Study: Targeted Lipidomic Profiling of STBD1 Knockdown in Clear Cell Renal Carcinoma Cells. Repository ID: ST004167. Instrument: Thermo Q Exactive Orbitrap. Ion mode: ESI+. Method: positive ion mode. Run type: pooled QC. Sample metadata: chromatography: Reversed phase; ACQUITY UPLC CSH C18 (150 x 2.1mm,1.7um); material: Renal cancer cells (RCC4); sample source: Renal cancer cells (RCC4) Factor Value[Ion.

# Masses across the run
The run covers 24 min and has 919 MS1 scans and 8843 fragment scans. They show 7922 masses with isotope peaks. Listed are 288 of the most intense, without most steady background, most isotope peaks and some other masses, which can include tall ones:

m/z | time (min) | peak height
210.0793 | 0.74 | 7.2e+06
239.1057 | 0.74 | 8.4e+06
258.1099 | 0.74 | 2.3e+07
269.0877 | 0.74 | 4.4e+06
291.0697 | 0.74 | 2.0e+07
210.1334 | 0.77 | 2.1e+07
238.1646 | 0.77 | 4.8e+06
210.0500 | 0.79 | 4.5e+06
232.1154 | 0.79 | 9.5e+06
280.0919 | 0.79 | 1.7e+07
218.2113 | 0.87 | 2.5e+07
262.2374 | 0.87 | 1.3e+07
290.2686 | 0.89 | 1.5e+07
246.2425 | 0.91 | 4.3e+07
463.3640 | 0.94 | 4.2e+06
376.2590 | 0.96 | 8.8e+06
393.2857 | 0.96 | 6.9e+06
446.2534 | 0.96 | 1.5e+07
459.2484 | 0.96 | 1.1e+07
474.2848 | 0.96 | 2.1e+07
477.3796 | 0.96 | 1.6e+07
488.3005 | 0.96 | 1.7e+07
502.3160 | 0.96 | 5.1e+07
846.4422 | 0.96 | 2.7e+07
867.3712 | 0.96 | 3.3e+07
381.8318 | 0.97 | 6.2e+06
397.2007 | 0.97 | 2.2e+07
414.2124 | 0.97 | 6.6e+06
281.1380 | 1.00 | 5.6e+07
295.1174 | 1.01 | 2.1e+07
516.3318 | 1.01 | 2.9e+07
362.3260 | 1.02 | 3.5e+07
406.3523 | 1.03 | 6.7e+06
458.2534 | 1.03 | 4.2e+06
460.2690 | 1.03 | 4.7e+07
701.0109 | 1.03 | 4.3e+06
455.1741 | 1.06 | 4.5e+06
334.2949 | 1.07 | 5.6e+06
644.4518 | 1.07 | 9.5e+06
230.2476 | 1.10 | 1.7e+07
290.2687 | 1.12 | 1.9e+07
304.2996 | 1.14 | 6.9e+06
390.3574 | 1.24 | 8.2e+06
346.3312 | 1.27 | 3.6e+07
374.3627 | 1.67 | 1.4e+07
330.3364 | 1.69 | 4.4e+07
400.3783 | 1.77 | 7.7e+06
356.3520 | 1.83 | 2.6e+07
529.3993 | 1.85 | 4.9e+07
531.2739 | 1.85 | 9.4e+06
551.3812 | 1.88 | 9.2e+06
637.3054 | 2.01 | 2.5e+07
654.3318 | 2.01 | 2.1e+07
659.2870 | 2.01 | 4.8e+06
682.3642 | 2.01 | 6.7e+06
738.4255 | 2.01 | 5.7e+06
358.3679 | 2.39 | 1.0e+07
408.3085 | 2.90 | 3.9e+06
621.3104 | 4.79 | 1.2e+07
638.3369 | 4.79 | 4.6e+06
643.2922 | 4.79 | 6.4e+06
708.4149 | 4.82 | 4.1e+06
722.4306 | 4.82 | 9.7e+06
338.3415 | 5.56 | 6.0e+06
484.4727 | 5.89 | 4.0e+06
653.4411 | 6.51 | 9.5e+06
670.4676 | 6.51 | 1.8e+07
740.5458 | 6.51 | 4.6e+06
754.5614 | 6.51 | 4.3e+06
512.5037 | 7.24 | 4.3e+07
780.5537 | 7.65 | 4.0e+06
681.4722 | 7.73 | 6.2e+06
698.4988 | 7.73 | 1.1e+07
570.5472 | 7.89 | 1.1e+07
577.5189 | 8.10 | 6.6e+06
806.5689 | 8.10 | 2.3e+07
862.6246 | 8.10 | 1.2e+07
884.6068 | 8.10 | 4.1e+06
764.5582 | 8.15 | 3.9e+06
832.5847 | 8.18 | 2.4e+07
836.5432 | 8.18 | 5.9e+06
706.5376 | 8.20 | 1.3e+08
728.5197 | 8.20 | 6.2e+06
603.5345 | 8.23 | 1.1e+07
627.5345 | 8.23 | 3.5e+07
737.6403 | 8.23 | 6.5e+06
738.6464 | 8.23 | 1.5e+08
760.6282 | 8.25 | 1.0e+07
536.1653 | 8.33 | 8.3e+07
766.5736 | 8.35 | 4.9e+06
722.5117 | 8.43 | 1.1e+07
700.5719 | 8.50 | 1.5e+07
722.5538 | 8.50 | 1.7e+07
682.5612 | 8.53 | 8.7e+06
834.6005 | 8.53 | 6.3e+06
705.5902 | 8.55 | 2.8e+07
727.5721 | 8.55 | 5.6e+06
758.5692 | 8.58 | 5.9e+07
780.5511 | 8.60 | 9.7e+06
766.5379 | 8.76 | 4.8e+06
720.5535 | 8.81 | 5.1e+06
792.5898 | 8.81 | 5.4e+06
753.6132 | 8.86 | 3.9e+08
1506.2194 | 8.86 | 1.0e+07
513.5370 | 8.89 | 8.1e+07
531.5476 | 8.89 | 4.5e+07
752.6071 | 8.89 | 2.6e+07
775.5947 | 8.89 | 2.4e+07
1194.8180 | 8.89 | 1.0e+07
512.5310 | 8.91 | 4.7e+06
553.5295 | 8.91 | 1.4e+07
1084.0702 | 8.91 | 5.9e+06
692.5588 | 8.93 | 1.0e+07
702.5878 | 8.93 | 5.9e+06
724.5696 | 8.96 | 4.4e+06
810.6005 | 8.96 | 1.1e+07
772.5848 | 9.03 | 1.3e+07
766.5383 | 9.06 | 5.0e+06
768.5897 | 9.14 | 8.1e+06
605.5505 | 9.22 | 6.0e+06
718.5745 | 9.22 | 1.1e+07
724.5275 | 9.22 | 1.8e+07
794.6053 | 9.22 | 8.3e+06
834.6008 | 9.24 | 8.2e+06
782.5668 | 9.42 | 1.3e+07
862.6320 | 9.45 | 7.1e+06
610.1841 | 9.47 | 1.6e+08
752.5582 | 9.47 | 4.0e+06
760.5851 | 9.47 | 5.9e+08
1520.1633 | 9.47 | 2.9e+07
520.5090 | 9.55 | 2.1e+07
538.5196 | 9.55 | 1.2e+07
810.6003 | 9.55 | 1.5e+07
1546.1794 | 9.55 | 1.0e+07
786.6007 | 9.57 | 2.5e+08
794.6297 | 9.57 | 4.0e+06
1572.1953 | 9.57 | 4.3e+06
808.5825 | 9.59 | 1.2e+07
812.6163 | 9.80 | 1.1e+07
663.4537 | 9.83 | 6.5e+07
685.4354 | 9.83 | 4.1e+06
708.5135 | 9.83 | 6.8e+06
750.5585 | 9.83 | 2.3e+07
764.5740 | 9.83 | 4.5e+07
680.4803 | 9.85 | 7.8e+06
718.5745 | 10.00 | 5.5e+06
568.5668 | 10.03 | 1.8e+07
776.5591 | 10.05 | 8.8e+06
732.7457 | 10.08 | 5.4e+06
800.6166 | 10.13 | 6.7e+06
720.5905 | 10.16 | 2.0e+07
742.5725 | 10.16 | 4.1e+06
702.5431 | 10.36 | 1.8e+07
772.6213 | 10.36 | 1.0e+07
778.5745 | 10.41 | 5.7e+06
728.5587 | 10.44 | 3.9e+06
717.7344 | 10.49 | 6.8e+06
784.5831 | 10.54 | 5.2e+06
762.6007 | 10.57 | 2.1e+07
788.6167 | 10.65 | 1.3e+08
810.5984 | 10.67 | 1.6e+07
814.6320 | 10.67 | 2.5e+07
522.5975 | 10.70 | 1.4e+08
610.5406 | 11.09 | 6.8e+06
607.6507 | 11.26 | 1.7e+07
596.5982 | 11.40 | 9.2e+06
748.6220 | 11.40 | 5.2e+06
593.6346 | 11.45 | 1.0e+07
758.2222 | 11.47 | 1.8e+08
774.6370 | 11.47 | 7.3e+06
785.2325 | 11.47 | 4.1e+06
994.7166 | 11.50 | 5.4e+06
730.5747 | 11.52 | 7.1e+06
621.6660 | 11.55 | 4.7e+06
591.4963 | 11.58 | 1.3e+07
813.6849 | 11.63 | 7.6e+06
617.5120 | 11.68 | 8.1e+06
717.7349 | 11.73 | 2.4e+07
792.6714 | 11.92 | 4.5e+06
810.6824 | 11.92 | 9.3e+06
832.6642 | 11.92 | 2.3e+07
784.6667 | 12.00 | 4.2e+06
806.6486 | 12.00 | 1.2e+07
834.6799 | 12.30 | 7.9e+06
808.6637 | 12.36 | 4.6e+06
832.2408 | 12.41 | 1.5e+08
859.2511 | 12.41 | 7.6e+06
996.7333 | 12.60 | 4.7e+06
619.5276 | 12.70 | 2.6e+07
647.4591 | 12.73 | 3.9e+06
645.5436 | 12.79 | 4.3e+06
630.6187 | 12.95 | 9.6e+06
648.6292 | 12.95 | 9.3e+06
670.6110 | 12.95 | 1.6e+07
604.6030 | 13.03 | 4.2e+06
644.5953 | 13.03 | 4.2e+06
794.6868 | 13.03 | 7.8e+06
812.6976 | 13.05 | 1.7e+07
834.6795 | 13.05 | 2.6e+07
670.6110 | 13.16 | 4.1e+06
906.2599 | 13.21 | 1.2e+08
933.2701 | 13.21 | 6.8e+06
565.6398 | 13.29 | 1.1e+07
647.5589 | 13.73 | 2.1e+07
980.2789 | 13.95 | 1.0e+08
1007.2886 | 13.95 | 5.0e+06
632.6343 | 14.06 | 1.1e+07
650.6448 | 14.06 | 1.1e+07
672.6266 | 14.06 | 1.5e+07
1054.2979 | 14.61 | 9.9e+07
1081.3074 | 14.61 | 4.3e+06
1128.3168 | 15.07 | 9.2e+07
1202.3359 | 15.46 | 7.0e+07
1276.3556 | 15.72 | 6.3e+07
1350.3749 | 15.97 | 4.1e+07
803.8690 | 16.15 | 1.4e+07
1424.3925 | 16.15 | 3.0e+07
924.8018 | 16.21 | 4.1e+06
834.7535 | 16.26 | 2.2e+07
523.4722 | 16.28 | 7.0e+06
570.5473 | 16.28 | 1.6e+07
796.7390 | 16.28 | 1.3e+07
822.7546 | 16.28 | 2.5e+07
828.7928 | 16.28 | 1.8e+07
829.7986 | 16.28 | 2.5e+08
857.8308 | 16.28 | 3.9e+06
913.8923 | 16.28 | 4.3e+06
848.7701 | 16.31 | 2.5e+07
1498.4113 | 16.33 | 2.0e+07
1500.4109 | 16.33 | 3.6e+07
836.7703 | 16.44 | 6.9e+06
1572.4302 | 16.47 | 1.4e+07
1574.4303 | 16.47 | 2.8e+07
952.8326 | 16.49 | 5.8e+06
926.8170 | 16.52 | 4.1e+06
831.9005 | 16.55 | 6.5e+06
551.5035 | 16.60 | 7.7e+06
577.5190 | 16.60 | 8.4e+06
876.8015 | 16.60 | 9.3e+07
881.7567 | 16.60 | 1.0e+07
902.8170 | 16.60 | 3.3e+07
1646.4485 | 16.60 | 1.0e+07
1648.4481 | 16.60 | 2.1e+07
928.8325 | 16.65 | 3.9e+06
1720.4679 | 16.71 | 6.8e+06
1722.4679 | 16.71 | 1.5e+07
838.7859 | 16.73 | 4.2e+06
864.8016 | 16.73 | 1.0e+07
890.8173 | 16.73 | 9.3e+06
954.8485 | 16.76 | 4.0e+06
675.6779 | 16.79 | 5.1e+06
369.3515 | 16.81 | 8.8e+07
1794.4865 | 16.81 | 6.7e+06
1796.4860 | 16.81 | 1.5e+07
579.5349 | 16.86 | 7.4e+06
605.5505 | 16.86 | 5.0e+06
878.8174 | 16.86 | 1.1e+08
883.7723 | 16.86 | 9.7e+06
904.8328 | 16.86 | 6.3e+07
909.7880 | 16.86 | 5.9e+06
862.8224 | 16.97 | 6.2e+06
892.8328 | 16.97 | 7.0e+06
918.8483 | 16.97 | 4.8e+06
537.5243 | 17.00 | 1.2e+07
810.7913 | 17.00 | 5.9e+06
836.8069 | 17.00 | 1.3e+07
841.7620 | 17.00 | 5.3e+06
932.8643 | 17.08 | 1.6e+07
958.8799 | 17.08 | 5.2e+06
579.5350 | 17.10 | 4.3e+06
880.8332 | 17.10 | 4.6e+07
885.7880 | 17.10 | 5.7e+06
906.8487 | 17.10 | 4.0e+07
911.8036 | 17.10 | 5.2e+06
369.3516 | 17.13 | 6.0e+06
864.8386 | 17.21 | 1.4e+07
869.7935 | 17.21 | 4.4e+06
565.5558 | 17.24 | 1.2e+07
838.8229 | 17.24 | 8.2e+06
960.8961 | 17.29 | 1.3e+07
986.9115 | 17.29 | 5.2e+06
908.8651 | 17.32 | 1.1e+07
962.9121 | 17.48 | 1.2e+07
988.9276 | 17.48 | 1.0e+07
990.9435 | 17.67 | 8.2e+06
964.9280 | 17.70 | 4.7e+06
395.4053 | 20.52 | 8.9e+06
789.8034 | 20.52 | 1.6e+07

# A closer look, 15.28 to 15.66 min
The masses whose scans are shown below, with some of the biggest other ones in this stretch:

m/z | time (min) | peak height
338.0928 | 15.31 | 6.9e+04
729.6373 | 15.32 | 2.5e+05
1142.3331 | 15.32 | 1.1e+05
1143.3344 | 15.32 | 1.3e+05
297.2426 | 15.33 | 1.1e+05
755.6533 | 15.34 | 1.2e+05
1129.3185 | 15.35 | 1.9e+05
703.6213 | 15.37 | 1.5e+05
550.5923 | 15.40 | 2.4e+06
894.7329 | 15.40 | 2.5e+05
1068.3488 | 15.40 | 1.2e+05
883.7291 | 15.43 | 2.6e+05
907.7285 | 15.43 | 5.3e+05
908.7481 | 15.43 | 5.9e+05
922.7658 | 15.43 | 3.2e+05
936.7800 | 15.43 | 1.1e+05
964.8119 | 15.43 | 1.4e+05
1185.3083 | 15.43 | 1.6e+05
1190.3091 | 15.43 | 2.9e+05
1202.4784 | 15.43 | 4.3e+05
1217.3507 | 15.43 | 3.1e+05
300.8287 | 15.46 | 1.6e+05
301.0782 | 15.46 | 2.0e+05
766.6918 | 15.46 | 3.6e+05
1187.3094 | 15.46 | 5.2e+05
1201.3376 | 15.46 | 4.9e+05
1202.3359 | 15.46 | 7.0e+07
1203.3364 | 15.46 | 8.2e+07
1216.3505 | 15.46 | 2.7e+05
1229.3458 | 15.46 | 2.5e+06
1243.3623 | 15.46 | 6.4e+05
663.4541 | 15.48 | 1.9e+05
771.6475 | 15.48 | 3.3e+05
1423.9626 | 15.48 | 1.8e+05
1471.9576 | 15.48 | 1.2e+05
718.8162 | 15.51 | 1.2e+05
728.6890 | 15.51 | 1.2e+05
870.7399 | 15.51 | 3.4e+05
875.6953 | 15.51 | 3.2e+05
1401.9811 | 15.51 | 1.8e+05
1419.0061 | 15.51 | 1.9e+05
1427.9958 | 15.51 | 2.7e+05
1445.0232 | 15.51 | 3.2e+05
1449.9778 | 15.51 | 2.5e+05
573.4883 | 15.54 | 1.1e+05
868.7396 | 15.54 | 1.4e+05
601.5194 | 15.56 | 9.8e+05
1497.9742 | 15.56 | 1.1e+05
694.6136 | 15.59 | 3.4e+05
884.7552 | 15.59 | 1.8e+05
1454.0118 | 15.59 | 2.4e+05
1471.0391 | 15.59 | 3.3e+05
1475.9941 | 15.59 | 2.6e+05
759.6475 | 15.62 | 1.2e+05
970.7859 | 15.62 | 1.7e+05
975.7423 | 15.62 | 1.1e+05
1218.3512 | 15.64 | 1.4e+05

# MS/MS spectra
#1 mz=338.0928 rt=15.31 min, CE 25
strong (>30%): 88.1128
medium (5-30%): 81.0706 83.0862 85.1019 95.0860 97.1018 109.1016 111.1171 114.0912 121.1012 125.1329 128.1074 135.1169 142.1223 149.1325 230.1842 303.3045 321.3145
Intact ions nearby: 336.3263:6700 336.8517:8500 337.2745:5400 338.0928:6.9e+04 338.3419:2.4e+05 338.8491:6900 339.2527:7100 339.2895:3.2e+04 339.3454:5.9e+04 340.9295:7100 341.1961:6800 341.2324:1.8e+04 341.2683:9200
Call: Small ions: 135.1169 C10H15+, 128.1074 C7H14NO+, 125.1329 C9H17+, 121.1012 C9H13+, 111.1171 C8H15+, 109.1016 C8H13+, 97.1018 C7H13+, 95.0860 C7H11+, 88.1128 C5H14N+, 85.1019 C6H13+, 83.0862 C6H11+, 81.0706 C6H9+. The spectrum may be mixed.

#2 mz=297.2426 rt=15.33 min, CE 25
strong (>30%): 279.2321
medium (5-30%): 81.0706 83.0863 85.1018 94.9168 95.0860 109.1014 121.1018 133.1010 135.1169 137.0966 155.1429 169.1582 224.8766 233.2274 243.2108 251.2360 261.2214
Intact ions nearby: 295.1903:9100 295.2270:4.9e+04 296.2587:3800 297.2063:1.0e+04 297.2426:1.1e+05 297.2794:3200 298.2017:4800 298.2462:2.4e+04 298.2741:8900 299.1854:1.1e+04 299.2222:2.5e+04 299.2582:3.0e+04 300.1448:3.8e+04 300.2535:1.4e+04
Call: Composition C18H33O3+; not identified further. (p = 1.00).
Fragment ions: 279.2321: C18H31O2+ loss of H2O | 243.2108: C18H27+ loss of 3 H2O | 233.2274: C17H29+ loss of CH2O2 + H2O | 155.1429: C10H19O+ loss of C8H14O2 | 137.0966: C9H13O+ loss of C9H20O2 | 135.1169: C10H15+ loss of C8H18O3 | 133.1010: C10H13+ | 121.1018: C9H13+ loss of C9H20O3 | 109.1014: C8H13+ loss of C10H20O3 | 95.0860: C7H11+ | 85.1018: C6H13+ | 83.0863: C6H11+ | 81.0706: C6H9+

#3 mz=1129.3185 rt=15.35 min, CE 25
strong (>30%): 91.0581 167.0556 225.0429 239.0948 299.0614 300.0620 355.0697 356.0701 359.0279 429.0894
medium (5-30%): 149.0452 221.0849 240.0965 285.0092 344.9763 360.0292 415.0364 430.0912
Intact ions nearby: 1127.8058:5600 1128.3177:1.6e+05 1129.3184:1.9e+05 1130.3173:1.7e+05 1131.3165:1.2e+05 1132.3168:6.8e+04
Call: Likely siloxane background ion. (p = 0.95)

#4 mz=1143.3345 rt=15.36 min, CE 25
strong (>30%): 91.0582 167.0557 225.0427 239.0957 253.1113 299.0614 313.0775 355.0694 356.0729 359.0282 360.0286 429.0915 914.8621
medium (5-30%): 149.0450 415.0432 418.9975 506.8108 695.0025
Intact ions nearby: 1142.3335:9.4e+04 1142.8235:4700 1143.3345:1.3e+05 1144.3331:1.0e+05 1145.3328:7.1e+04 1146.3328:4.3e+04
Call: Likely siloxane background ion. (p = 0.95)

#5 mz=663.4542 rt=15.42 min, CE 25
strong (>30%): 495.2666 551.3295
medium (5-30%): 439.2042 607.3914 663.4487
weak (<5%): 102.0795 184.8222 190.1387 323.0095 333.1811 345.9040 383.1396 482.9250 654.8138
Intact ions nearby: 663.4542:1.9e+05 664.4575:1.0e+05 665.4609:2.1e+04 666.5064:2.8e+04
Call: Tris(2,4-di-tert-butylphenyl)phosphate, C42H63O4P, [M+H]+, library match (level 2). SMILES CC(C)(C)c1ccc(OP(=O)(Oc2ccc(C(C)(C)C)cc2C(C)(C)C)Oc2ccc(C(C)(C)C)cc2C(C)(C)C)c(C(C)(C)C)c1.
Fragment ions: 663.4487: C42H64O4P+ (precursor) | 551.3295: C34H48O4P+ loss of C8H16 | 495.2666: C30H40O4P+ loss of C12H24 | 439.2042: C26H32O4P+

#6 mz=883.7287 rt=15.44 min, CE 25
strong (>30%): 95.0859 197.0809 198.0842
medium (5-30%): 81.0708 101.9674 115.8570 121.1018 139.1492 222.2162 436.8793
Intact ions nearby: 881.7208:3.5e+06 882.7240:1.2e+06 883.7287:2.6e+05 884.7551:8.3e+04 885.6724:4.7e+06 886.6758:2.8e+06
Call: Small ions: 139.1492 C10H19+, 121.1018 C9H13+, 95.0859 C7H11+.

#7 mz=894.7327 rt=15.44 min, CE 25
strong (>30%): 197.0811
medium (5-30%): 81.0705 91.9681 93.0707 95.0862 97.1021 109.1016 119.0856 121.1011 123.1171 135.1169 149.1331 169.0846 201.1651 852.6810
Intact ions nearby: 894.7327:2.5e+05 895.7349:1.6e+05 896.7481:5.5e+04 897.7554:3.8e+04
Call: Small ions: 149.1331 C11H17+, 123.1171 C9H15+, 119.0856 C9H11+, 109.1016 C8H13+, 97.1021 C7H13+, 95.0862 C7H11+, 93.0707 C7H9+, 81.0705 C6H9+.

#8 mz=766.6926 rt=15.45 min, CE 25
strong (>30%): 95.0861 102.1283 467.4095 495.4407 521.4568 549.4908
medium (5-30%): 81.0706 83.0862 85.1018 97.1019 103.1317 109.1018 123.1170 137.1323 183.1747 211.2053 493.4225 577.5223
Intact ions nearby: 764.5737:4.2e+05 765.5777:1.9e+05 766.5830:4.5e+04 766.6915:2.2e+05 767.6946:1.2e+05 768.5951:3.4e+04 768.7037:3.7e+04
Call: Composition C47H92NO6+; not identified further.

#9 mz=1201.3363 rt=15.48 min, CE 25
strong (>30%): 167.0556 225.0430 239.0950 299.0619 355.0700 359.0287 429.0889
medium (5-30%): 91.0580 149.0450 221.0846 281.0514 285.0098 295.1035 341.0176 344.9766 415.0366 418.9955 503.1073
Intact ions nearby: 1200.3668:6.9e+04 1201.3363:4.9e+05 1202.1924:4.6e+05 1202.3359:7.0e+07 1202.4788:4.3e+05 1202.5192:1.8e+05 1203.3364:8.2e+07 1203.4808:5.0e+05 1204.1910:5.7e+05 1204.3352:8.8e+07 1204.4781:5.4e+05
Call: Likely siloxane background ion. (p = 0.95)

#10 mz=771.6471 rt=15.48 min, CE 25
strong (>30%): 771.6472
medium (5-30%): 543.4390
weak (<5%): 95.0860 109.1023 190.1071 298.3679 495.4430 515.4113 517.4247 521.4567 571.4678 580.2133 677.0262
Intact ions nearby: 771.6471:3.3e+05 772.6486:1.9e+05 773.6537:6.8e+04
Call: Ion formula probably C47H88NaO6+. (p = 0.54).
Fragment ions: 771.6472: C47H88NaO6+ (precursor) | 543.4390: C33H60NaO4+ | 521.4567: C31H62NaO4+ | 517.4247: C31H58NaO4+ | 495.4430: C31H59O4+ | 109.1023: C8H13+ | 95.0860: C7H11+

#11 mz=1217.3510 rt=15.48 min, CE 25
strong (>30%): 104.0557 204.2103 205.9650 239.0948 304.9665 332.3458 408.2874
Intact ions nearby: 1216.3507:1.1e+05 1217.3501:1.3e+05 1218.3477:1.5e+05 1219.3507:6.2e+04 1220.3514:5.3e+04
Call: Likely siloxane background ion. This scan alone may not settle the call. (p = 0.93)

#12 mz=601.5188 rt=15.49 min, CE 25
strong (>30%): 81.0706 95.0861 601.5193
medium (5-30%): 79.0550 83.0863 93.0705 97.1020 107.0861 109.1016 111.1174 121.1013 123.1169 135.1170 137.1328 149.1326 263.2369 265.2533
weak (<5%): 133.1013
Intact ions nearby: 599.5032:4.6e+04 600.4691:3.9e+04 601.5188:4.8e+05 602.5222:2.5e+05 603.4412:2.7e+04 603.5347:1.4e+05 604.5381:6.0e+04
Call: Composition C39H69O4+; not identified further. (p = 1.00). Likely class: Glycerolipids.
Fragment ions: 601.5193: C39H69O4+ (precursor) | 265.2533: C18H33O+ | 149.1326: C11H17+ | 137.1328: C10H17+ | 135.1170: C10H15+ | 133.1013: C10H13+ | 123.1169: C9H15+ | 121.1013: C9H13+ | 111.1174: C8H15+ | 109.1016: C8H13+ | 107.0861: C8H11+ | 97.1020: C7H13+ | 95.0861: C7H11+ | 93.0705: C7H9+ | 83.0863: C6H11+ | 81.0706: C6H9+ | 79.0550: C6H7+

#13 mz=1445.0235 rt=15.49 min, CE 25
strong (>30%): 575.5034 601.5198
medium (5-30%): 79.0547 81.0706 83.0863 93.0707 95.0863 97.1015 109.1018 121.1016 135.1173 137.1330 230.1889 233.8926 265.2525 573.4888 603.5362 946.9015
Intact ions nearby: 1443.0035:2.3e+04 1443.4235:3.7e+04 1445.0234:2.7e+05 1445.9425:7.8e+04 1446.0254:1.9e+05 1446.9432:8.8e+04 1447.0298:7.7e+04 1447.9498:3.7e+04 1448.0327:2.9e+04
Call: Composition C79H148NO17P2+; not identified further. Some main peaks are unassigned, so the spectrum may be mixed.

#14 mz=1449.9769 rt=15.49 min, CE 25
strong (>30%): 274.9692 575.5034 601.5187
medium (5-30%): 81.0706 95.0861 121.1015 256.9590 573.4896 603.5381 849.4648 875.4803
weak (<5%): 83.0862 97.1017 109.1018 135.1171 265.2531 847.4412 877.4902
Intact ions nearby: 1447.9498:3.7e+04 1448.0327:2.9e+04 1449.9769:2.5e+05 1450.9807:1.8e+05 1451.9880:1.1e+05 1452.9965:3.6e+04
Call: Elutes with scan 13, and the two masses fit one molecule, C79H144O17P2, as [M+NH4]+ there and [M+Na]+ here. That would make the ion C79H144NaO17P2+.

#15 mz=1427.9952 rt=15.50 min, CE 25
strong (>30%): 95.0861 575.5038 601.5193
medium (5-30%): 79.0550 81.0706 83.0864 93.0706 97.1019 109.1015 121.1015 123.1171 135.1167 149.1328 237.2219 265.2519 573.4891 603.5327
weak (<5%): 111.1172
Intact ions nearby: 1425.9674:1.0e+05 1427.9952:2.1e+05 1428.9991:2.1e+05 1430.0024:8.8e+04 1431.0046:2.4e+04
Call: Comes out with scan 13, and the two masses fit one molecule, C79H144O17P2, as [M+NH4]+ there and [M+H]+ here. That would make the ion C79H145O17P2+.

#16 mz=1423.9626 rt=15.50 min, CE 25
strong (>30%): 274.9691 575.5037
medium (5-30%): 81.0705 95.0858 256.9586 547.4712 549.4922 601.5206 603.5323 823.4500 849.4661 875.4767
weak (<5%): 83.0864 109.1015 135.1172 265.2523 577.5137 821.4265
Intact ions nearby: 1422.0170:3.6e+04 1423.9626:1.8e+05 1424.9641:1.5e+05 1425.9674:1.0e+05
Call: A weak lead: CL 68:4, C77H142O17P2, [M+Na]+. (p = 0.51).
Fragment ions: 265.2523: C16H34NaO+ | 135.1172: C10H15+ | 95.0858: C7H11+ | 83.0864: C6H11+ | 81.0705: C6H9+

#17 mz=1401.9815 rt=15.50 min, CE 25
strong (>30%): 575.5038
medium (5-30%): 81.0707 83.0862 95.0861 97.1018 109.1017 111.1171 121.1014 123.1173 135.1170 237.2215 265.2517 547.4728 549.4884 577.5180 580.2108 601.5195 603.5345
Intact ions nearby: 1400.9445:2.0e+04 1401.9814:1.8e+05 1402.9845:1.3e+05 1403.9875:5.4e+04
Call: Elutes with scan 16, and together they fit one molecule, C77H142O17P2, as [M+Na]+ there and [M+H]+ here. So this ion is probably C77H143O17P2+.

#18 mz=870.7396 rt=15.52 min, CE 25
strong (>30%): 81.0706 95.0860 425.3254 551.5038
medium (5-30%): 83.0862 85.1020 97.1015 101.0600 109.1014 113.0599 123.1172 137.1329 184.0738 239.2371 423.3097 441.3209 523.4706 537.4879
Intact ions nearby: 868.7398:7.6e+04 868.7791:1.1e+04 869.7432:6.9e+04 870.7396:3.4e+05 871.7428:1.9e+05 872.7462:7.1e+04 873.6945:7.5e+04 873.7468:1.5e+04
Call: Ion formula probably C51H100NO9+. (p = 0.51).
Fragment ions: 239.2371: C16H31O+ | 137.1329: C10H17+ | 123.1172: C9H15+ | 113.0599: C6H9O2+ | 109.1014: C8H13+ | 101.0600: C5H9O2+ | 97.1015: C7H13+ | 95.0860: C7H11+ | 85.1020: C6H13+ | 83.0862: C6H11+ | 81.0706: C6H9+

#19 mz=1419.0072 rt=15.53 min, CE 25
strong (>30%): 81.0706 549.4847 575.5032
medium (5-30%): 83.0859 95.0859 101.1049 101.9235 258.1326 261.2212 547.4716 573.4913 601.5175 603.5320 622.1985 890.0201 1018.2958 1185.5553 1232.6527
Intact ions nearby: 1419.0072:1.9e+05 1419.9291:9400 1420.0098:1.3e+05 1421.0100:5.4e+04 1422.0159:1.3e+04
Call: Appears at about the same time as scan 16, and the two masses fit one molecule, C77H142O17P2, as [M+Na]+ there and [M+NH4]+ here. So this ion is probably C77H146NO17P2+.

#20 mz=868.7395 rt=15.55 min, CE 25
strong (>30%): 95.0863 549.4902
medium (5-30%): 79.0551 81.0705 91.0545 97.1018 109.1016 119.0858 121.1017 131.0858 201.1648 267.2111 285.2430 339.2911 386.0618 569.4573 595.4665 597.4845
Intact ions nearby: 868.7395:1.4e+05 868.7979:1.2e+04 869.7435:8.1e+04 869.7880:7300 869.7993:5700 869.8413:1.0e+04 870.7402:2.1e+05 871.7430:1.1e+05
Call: Likely formula C55H94O6 ([M+NH4]+, ion C55H98NO6+). (p = 1.00).
Fragment ions: 569.4573: C37H61O4+ | 549.4902: C35H65O4+ | 339.2911: C21H39O3+ | 285.2430: C17H33O3+ | 267.2111: C20H27+ | 201.1648: C15H21+ | 131.0858: C10H11+ | 121.1017: C9H13+ | 119.0858: C9H11+ | 109.1016: C8H13+ | 97.1018: C7H13+ | 95.0863: C7H11+ | 91.0545: C7H7+ | 81.0705: C6H9+ | 79.0551: C6H7+

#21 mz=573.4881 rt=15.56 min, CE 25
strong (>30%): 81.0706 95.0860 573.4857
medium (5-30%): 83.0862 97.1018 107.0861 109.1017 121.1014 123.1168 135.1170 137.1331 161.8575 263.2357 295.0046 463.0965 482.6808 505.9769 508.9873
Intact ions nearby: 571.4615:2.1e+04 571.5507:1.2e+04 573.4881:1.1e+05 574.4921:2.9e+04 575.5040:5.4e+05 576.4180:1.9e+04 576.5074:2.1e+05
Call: Small ions: 137.1331 C10H17+, 135.1170 C10H15+, 123.1168 C9H15+, 121.1014 C9H13+, 109.1017 C8H13+, 107.0861 C8H11+, 97.1018 C7H13+, 95.0860 C7H11+, 83.0862 C6H11+, 81.0706 C6H9+.

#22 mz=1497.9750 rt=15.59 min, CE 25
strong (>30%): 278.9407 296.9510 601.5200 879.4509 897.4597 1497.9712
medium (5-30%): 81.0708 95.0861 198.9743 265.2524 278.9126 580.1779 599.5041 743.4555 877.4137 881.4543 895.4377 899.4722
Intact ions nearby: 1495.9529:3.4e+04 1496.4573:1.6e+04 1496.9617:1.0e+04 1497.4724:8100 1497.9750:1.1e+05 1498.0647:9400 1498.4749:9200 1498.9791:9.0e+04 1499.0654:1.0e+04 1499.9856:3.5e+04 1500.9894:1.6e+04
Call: Small ions: 95.0861 C7H11+.

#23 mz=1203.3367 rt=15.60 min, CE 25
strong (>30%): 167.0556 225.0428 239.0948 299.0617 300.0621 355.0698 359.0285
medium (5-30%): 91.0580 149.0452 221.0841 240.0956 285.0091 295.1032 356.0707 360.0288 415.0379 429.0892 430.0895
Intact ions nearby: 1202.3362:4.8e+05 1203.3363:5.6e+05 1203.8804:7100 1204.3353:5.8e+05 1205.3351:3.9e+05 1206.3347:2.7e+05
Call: Likely siloxane background ion. (p = 0.95)

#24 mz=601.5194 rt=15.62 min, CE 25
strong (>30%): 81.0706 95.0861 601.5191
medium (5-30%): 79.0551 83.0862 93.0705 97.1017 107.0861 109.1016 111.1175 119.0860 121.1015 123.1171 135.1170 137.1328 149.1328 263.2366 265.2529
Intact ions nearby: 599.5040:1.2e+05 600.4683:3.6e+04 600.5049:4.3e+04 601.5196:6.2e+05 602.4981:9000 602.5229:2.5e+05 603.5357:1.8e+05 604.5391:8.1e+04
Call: Composition C39H69O4+; not identified further. (p = 1.00).
Fragment ions: 601.5191: C39H69O4+ (precursor) | 265.2529: C18H33O+ | 149.1328: C11H17+ | 137.1328: C10H17+ | 135.1170: C10H15+ | 123.1171: C9H15+ | 121.1015: C9H13+ | 119.0860: C9H11+ | 111.1175: C8H15+ | 109.1016: C8H13+ | 107.0861: C8H11+ | 97.1017: C7H13+ | 95.0861: C7H11+ | 93.0705: C7H9+ | 83.0862: C6H11+ | 81.0706: C6H9+ | 79.0551: C6H7+

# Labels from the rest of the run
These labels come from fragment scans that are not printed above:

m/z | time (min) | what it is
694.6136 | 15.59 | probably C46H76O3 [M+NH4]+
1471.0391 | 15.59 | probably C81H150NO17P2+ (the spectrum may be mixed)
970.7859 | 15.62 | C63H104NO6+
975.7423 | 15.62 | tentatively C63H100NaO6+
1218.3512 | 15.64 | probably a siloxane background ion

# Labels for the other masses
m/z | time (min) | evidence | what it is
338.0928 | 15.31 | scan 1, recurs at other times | unknown (perhaps background, or a peak's tail)
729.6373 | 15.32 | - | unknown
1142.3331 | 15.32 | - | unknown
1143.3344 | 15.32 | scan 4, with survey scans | probably an isotope peak of 1142.3331
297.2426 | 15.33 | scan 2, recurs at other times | C18H33O3+ (perhaps background, or a peak's tail)
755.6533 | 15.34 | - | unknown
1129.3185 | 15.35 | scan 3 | probably a siloxane background ion
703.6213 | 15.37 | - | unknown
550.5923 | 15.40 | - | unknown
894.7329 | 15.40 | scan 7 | unknown
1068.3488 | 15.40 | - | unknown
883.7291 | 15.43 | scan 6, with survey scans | probably an isotope peak of 880.7176
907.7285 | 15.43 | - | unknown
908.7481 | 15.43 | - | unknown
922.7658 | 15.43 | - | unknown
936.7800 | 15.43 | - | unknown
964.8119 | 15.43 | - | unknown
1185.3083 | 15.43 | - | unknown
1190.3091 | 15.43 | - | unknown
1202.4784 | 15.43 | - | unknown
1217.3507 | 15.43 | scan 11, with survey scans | probably an isotope peak of 1216.3505
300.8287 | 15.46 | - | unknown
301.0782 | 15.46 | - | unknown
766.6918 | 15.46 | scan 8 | probably C47H92NO6+
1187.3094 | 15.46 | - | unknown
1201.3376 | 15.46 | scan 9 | probably a siloxane background ion
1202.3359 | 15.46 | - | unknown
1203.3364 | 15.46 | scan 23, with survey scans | probably an isotope peak of 1202.3359
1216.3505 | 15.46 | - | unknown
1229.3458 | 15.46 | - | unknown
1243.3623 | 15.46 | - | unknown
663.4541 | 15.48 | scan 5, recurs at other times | putatively Tris(2,4-di-tert-butylphenyl)phosphate, C42H63O4P [M+H]+, usually a lab contaminant (perhaps background, or a peak's tail)
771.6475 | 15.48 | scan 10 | tentatively C47H88NaO6+
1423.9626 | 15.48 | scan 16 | tentatively CL 68:4, C77H142O17P2 [M+Na]+
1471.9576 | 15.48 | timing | probably [M+2Na-H]+ of the molecule that gives 1445.0232 (C79H144O17P2)
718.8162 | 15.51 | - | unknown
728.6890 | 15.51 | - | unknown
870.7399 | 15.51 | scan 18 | tentatively C51H100NO9+
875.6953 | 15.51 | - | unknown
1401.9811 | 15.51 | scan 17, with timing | probably [M+H]+ of the molecule that gives 1423.9626 (tentatively CL 68:4)
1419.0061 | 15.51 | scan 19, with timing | probably [M+NH4]+ of the molecule that gives 1423.9626 (tentatively CL 68:4)
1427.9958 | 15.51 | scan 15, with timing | probably [M+H]+ of the molecule that gives 1445.0232 (C79H144O17P2)
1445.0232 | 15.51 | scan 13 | probably C79H148NO17P2+ (the spectrum may be mixed), which with 1427.9958, 1449.9778 and 1471.9576 fits [M+NH4]+ of C79H144O17P2
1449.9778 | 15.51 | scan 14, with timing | probably [M+Na]+ of the molecule that gives 1445.0232 (C79H144O17P2)
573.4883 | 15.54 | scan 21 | unknown
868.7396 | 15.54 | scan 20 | probably C55H94O6 [M+NH4]+
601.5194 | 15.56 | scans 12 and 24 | C39H69O4+
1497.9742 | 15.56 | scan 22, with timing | probably [M+2Na-H]+ of the molecule that gives 1471.0391 (C81H146O17P2)
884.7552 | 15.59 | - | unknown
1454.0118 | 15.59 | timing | probably [M+H]+ of the molecule that gives 1471.0391 (C81H146O17P2)
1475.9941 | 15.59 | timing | probably [M+Na]+ of the molecule that gives 1471.0391 (C81H146O17P2)
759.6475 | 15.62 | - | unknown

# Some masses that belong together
- At 15.48 min, 3 masses probably come from one molecule, tentatively CL 68:4 (C77H142O17P2): 1423.9626 [M+Na]+, 1401.9811 [M+H]+ and 1419.0061 [M+NH4]+.
- At 15.51 min, 4 masses probably come from one molecule, C79H144O17P2: 1445.0232 [M+NH4]+, 1427.9958 [M+H]+, 1449.9778 [M+Na]+ and 1471.9576 [M+2Na-H]+.
- At 15.59 min, 4 masses probably come from one molecule, C81H146O17P2: 1471.0391 [M+NH4]+, 1454.0118 [M+H]+, 1475.9941 [M+Na]+ and 1497.9742 [M+2Na-H]+.